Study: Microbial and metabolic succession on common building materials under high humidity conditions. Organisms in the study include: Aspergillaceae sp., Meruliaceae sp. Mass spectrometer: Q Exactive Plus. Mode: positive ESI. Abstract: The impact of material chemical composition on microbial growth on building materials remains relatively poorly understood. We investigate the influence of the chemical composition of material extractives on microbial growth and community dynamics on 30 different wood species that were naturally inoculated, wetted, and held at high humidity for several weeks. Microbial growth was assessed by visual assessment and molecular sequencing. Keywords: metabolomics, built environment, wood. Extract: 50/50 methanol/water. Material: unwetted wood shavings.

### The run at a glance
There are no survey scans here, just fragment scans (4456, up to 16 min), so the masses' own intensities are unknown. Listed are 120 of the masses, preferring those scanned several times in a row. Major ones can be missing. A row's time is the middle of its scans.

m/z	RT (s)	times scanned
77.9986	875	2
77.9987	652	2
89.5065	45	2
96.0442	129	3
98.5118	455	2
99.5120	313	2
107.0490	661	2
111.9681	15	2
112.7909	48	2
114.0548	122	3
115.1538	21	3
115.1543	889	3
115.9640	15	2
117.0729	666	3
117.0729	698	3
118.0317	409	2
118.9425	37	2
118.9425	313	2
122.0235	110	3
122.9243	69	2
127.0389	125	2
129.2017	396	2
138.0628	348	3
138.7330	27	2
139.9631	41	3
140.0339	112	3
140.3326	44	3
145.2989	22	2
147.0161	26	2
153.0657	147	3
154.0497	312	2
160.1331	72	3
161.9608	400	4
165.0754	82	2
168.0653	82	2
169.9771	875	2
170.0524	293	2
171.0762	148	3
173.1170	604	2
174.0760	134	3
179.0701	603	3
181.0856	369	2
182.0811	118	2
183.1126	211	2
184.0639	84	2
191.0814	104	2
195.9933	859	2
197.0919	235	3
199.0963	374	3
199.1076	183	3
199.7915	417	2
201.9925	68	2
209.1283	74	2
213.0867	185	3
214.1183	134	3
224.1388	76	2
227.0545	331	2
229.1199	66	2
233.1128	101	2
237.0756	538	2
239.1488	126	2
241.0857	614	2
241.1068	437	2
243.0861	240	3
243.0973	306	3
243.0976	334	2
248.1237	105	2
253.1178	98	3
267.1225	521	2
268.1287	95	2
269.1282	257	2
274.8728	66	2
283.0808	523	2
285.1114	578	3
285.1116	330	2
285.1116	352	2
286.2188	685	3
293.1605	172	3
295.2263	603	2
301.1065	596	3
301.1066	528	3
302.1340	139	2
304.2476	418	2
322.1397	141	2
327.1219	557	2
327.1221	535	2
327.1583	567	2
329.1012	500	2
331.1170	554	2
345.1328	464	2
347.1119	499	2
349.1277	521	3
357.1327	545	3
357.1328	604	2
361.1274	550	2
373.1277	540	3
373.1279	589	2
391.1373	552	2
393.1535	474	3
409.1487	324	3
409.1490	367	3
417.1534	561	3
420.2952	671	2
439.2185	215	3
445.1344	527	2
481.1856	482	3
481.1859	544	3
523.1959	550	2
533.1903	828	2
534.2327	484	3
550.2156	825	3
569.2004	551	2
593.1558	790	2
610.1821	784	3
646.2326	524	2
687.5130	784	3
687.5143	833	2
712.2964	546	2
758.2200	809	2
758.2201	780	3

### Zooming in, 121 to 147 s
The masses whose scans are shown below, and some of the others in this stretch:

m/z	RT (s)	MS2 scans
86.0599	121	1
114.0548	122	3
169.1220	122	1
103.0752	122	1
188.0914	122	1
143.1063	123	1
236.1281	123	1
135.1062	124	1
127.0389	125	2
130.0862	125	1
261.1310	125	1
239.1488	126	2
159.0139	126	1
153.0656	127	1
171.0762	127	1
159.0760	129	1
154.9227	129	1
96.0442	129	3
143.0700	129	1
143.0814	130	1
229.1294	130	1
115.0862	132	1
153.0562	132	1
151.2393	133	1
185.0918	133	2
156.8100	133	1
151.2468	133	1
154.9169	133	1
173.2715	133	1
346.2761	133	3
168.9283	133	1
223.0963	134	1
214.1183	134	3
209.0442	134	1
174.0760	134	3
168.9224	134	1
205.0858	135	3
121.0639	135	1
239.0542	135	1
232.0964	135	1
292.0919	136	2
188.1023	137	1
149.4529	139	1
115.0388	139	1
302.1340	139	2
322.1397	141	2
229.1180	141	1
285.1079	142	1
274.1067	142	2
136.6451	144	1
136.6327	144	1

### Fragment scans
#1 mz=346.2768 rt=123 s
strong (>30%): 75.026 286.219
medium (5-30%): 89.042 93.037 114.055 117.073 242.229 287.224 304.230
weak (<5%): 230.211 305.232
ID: Tentative formulas, best first: C19H40NO2S+ 0.67. If right, neutral C19H39NO2S, [M+H]+. Assuming C19H40NO2S+: peaks explained: 304.230 C16H34NO2S+, 286.219 C16H32NOS+, 230.211 C13H28NO2+, 117.073 C6H13S+, 114.055 C5H8NO2+, 93.037 C3H9OS+, 89.042 C4H9S+, 75.026 C3H7S+. Mass differences fit C3H6 to 304.230.

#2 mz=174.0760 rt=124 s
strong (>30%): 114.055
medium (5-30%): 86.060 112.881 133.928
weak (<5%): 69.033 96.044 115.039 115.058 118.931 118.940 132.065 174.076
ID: C7H12NO4+; most likely C7H11NO4 as [M+H]+. No structure assigned. (p = 0.91).
Peak assignments: 174.076 = C7H12NO4+ precursor; 132.065 = C5H10NO3+ (C2H2O lost); 115.039 = C5H7O3+ (C2H5NO lost); 114.055 = C5H8NO2+ (C2H4O2 lost); 86.060 = C4H8NO+ (C3H4O3 lost)

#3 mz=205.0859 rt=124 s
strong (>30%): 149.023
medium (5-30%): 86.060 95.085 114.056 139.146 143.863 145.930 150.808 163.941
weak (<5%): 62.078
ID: Composition C12H13O3+; not identified further. (p = 0.95).
Peak assignments: 149.023 = C8H5O3+ (C4H8 lost)

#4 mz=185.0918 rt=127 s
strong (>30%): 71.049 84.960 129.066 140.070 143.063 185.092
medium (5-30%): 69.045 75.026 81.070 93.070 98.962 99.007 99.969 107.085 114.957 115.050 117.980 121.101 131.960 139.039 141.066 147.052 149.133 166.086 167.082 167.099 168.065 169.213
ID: Composition C8H13N2O3+; not identified further. (p = 0.92).
Peak assignments: 185.092 = C8H13N2O3+ precursor; 168.065 = C8H10NO3+ (NH3 lost); 167.082 = C8H11N2O2+ (H2O lost); 141.066 = C6H9N2O2+ (C2H4O lost); 140.070 = C7H10NO2+ (CH3NO lost); 139.039 = C7H7O3+ (CH6N2 lost); 129.066 = C5H9N2O2+ (C3H4O lost); 115.050 = C4H7N2O2+ (C4H6O lost); 99.007 = C4H3O3+ (C4H10N2 lost); 93.070 = C7H9+ (CH4N2O3 lost); 81.070 = C6H9+ (C2H4N2O3 lost); 71.049 = C4H7O+ (C4H6N2O2 lost); 69.045 = C3H5N2+ (C5H8O3 lost)

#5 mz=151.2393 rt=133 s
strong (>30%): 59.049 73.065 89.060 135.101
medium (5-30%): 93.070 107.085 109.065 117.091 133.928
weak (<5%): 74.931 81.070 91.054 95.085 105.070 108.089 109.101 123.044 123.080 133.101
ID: Not annotated.

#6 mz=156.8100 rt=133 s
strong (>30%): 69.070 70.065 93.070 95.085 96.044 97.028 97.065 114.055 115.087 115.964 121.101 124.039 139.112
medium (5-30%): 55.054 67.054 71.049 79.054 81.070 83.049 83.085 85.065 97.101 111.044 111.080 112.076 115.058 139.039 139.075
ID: No confident match or formula.

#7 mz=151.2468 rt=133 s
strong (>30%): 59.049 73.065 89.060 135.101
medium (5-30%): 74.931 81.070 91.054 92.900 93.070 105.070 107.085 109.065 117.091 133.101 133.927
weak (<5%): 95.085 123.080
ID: Not annotated.

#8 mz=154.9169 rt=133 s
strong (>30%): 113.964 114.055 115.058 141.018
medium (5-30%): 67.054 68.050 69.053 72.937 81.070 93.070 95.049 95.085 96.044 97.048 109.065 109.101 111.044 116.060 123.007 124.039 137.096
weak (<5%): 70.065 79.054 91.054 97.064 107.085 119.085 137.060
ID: No confident match or formula.

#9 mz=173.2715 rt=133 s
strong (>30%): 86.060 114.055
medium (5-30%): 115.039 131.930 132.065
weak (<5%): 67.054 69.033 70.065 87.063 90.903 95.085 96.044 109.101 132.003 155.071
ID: Unknown.

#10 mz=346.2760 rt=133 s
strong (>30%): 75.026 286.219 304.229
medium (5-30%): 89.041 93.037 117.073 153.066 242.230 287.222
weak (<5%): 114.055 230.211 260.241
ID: Tentative formulas, best first: C19H40NO2S+ 0.09. Mass differences fit C3H6 to 304.229.

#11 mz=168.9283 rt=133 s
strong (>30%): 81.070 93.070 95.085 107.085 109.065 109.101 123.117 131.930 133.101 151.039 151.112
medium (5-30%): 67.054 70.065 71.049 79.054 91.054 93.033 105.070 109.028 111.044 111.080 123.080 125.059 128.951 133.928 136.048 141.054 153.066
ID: Unassigned.

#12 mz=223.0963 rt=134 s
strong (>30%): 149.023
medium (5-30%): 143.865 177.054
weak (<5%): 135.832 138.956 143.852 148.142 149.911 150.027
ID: [M+H]+ of C12H14O4; probably Diethyl phthalate, CCOC(=O)c1ccccc1C(=O)OCC or a near isomer. (p = 0.79).
Structure candidates for C12H14O4 [M+H]+, most likely first: Diethyl phthalate, CCOC(=O)c1ccccc1C(=O)OCC: 0.36; 3,3-diethoxy-2-benzofuran-1-one, CCOC1(OCC)OC(=O)c2ccccc21: 0.06; ethyl 2-hydroxy-3-propanoylbenzoate, CCOC(=O)c1cccc(C(=O)CC)c1O: 0.04; not listed: 0.54
Peak assignments: 177.054 = C10H9O3+ (C2H6O lost); 149.023 = C8H5O3+ (C4H10O lost)

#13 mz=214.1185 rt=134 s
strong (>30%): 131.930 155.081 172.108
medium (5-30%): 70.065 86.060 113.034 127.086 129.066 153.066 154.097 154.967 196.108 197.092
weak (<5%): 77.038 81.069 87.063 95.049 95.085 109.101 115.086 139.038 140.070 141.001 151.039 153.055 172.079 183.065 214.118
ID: C9H16N3O3+; most likely C9H15N3O3 as [M+H]+. No structure assigned. (p = 0.81).
Peak assignments: 214.118 = C9H16N3O3+ precursor; 197.092 = C9H13N2O3+ (NH3 lost); 196.108 = C9H14N3O2+ (H2O lost); 172.108 = C7H14N3O2+ (C2H2O lost); 155.081 = C7H11N2O2+ (C2H5NO lost); 154.097 = C7H12N3O+ (C2H4O2 lost); 153.066 = C7H9N2O2+ (C2H7NO lost); 129.066 = C5H9N2O2+ (C4H7NO lost); 127.086 = C6H11N2O+ (C3H5NO2 lost); 113.034 = C4H5N2O2+ (C5H11NO lost); 109.101 = C8H13+ (CH3N3O3 lost); 95.085 = C7H11+ (C2H5N3O3 lost); 86.060 = C4H8NO+ (C5H8N2O2 lost); 70.065 = C4H8N+ (C5H8N2O3 lost)

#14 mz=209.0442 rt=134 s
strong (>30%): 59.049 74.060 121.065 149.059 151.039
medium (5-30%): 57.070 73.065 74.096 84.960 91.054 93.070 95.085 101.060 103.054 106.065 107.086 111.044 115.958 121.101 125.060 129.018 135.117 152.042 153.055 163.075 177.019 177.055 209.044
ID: Ion formula probably C10H9O5+. Another ion of the same compound would help confirm this. (p = 0.70).
Peak assignments: 209.044 = C10H9O5+ precursor; 177.019 = C9H5O4+ (CH4O lost); 151.039 = C8H7O3+ (C2H2O2 lost); 129.018 = C5H5O4+ (C5H4O lost); 125.060 = C7H9O2+ (C3O3 lost); 121.065 = C8H9O+ (C2O4 lost); 111.044 = C6H7O2+ (C4H2O3 lost); 103.054 = C8H7+ (C2H2O5 lost); 93.070 = C7H9+ (C3O5 lost); 91.054 = C7H7+ (C3H2O5 lost)

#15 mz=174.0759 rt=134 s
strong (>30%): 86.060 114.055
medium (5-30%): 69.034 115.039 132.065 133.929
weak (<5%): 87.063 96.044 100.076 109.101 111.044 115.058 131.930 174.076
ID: C7H12NO4+; most likely C7H11NO4 as [M+H]+. No structure assigned. (p = 0.93).
Peak assignments: 174.076 = C7H12NO4+ precursor; 132.065 = C5H10NO3+ (C2H2O lost); 115.039 = C5H7O3+ (C2H5NO lost); 114.055 = C5H8NO2+ (C2H4O2 lost); 86.060 = C4H8NO+ (C3H4O3 lost); 69.034 = C4H5O+ (C3H7NO3 lost)

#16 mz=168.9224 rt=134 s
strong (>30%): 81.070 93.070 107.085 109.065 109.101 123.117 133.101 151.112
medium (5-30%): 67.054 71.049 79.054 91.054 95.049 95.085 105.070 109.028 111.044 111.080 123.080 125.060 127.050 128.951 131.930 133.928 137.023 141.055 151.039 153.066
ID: No annotation.

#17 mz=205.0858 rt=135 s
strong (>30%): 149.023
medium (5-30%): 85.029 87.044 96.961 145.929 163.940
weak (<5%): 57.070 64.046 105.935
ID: [M+H-H2O]+ of C12H14O4; probably Monobutyl phthalate, CCCCOC(=O)c1ccccc1C(=O)O or a near isomer. (p = 0.81).
Structure candidates for C12H14O4 [M+H-H2O]+, most likely first: Monobutyl phthalate, CCCCOC(=O)c1ccccc1C(=O)O: 0.32; not listed: 0.68
Peak assignments: 149.023 = C8H5O3+ (C4H8 lost); 87.044 = C4H7O2+ (C8H6O lost); 85.029 = C4H5O2+ (C8H8O lost); 57.070 = C4H9+ (C8H4O3 lost)

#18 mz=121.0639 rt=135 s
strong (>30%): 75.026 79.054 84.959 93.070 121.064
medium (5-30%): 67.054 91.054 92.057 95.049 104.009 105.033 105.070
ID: Ion formula probably C8H9O+. This scan alone may not settle the call. (p = 0.85).
Peak assignments: 121.064 = C8H9O+ precursor; 105.033 = C7H5O+ (CH4 lost); 95.049 = C6H7O+ (C2H2 lost); 93.070 = C7H9+ (CO lost); 91.054 = C7H7+ (CH2O lost); 79.054 = C6H7+ (C2H2O lost); 67.054 = C5H7+ (C3H2O lost)

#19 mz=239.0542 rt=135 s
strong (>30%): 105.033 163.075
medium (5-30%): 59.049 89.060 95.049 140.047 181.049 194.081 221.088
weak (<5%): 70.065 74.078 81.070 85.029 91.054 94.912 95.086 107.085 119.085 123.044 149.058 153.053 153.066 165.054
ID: Ion formula probably C11H11O6+. (p = 0.65).
Structure candidates for C11H10O6 [M+H]+, most likely first: 2-(benzoyloxy)butanedioic acid, O=C(O)CC(OC(=O)c1ccccc1)C(=O)O: 0.19; not listed: 0.81
Peak assignments: 181.049 = C9H9O4+ (C2H2O2 lost); 140.047 = C7H8O3+•; 123.044 = C7H7O2+ (C4H4O4 lost); 105.033 = C7H5O+ (C4H6O5 lost); 95.049 = C6H7O+ (C5H4O5 lost); 59.049 = C3H7O+ (C8H4O5 lost)

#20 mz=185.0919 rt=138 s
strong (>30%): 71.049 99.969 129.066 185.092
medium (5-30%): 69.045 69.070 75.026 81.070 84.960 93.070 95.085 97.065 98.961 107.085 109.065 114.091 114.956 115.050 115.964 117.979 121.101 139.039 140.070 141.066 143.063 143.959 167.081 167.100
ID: Composition C8H13N2O3+; not identified further.

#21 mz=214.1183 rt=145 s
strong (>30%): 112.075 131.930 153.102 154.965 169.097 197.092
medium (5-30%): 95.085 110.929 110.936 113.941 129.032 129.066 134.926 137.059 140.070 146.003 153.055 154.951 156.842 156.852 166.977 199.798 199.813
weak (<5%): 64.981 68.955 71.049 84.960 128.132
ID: C9H16N3O3+; most likely C9H15N3O3 as [M+H]+. No structure assigned. (p = 0.78).
Peak assignments: 197.092 = C9H13N2O3+ (NH3 lost); 169.097 = C8H13N2O2+ (CH3NO lost); 153.102 = C8H13N2O+ (CH3NO2 lost); 153.055 = C8H9O3+ (CH7N3 lost); 140.070 = C7H10NO2+ (C2H6N2O lost); 137.059 = C8H9O2+ (CH7N3O lost); 129.066 = C5H9N2O2+ (C4H7NO lost); 112.075 = C6H10NO+ (C3H6N2O2 lost); 95.085 = C7H11+ (C2H5N3O3 lost)

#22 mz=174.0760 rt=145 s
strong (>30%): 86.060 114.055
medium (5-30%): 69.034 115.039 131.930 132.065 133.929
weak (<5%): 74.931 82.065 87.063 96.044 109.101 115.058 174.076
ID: C7H12NO4+; most likely C7H11NO4 as [M+H]+. No structure assigned. (p = 0.93).
Peak assignments: 174.076 = C7H12NO4+ precursor; 132.065 = C5H10NO3+ (C2H2O lost); 115.039 = C5H7O3+ (C2H5NO lost); 114.055 = C5H8NO2+ (C2H4O2 lost); 86.060 = C4H8NO+ (C3H4O3 lost); 69.034 = C4H5O+ (C3H7NO3 lost)

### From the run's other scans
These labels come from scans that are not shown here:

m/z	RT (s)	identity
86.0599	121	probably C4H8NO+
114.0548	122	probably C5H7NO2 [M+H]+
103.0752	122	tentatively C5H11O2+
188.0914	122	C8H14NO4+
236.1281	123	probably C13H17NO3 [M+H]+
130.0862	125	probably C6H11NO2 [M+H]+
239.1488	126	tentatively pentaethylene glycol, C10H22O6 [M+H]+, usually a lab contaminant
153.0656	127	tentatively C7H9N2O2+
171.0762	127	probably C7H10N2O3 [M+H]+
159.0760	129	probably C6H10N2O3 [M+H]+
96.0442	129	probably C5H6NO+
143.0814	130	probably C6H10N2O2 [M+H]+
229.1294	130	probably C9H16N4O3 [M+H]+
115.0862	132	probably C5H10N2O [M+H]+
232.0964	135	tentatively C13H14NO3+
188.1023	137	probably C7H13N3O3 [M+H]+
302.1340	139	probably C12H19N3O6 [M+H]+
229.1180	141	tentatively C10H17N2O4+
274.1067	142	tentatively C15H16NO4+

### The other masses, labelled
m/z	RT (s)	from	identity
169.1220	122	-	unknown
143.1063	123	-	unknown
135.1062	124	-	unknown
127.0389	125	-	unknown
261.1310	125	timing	probably [M+Na]+ of the molecule that gives 239.1488 (tentatively pentaethylene glycol), usually a lab contaminant
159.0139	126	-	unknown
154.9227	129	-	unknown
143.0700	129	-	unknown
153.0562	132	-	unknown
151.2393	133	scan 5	unknown
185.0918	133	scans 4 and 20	C8H13N2O3+
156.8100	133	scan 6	unknown
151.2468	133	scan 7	unknown
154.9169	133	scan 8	unknown
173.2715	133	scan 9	unknown
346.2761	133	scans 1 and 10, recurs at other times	unknown (perhaps background, or a peak's tail)
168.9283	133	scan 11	unknown
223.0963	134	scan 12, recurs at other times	likely Diethyl phthalate or an isomer, C12H14O4 [M+H]+, usually a lab contaminant (perhaps background, or a peak's tail)
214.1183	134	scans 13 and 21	probably C9H15N3O3 [M+H]+
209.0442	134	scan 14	tentatively C10H9O5+
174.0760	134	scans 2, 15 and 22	probably C7H11NO4 [M+H]+
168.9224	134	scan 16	unknown
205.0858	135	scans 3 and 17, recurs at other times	likely Monobutyl phthalate or an isomer, C12H14O4 [M+H-H2O]+, usually a lab contaminant (perhaps background, or a peak's tail)
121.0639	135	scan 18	tentatively C8H9O+
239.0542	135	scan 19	tentatively C11H11O6+
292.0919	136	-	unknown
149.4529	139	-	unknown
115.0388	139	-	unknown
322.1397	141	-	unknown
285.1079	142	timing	probably [M+H-NH3]+ of the molecule that gives 302.1340 (C12H19N3O6)
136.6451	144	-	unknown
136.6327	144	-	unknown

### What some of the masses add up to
- At 126 s, 2 masses probably come from one molecule, tentatively pentaethylene glycol (C10H22O6), usually a lab contaminant: 239.1488 [M+H]+ and 261.1310 [M+Na]+.
- At 139 s, 2 masses probably come from one molecule, C12H19N3O6: 302.1340 [M+H]+ and 285.1079 [M+H-NH3]+.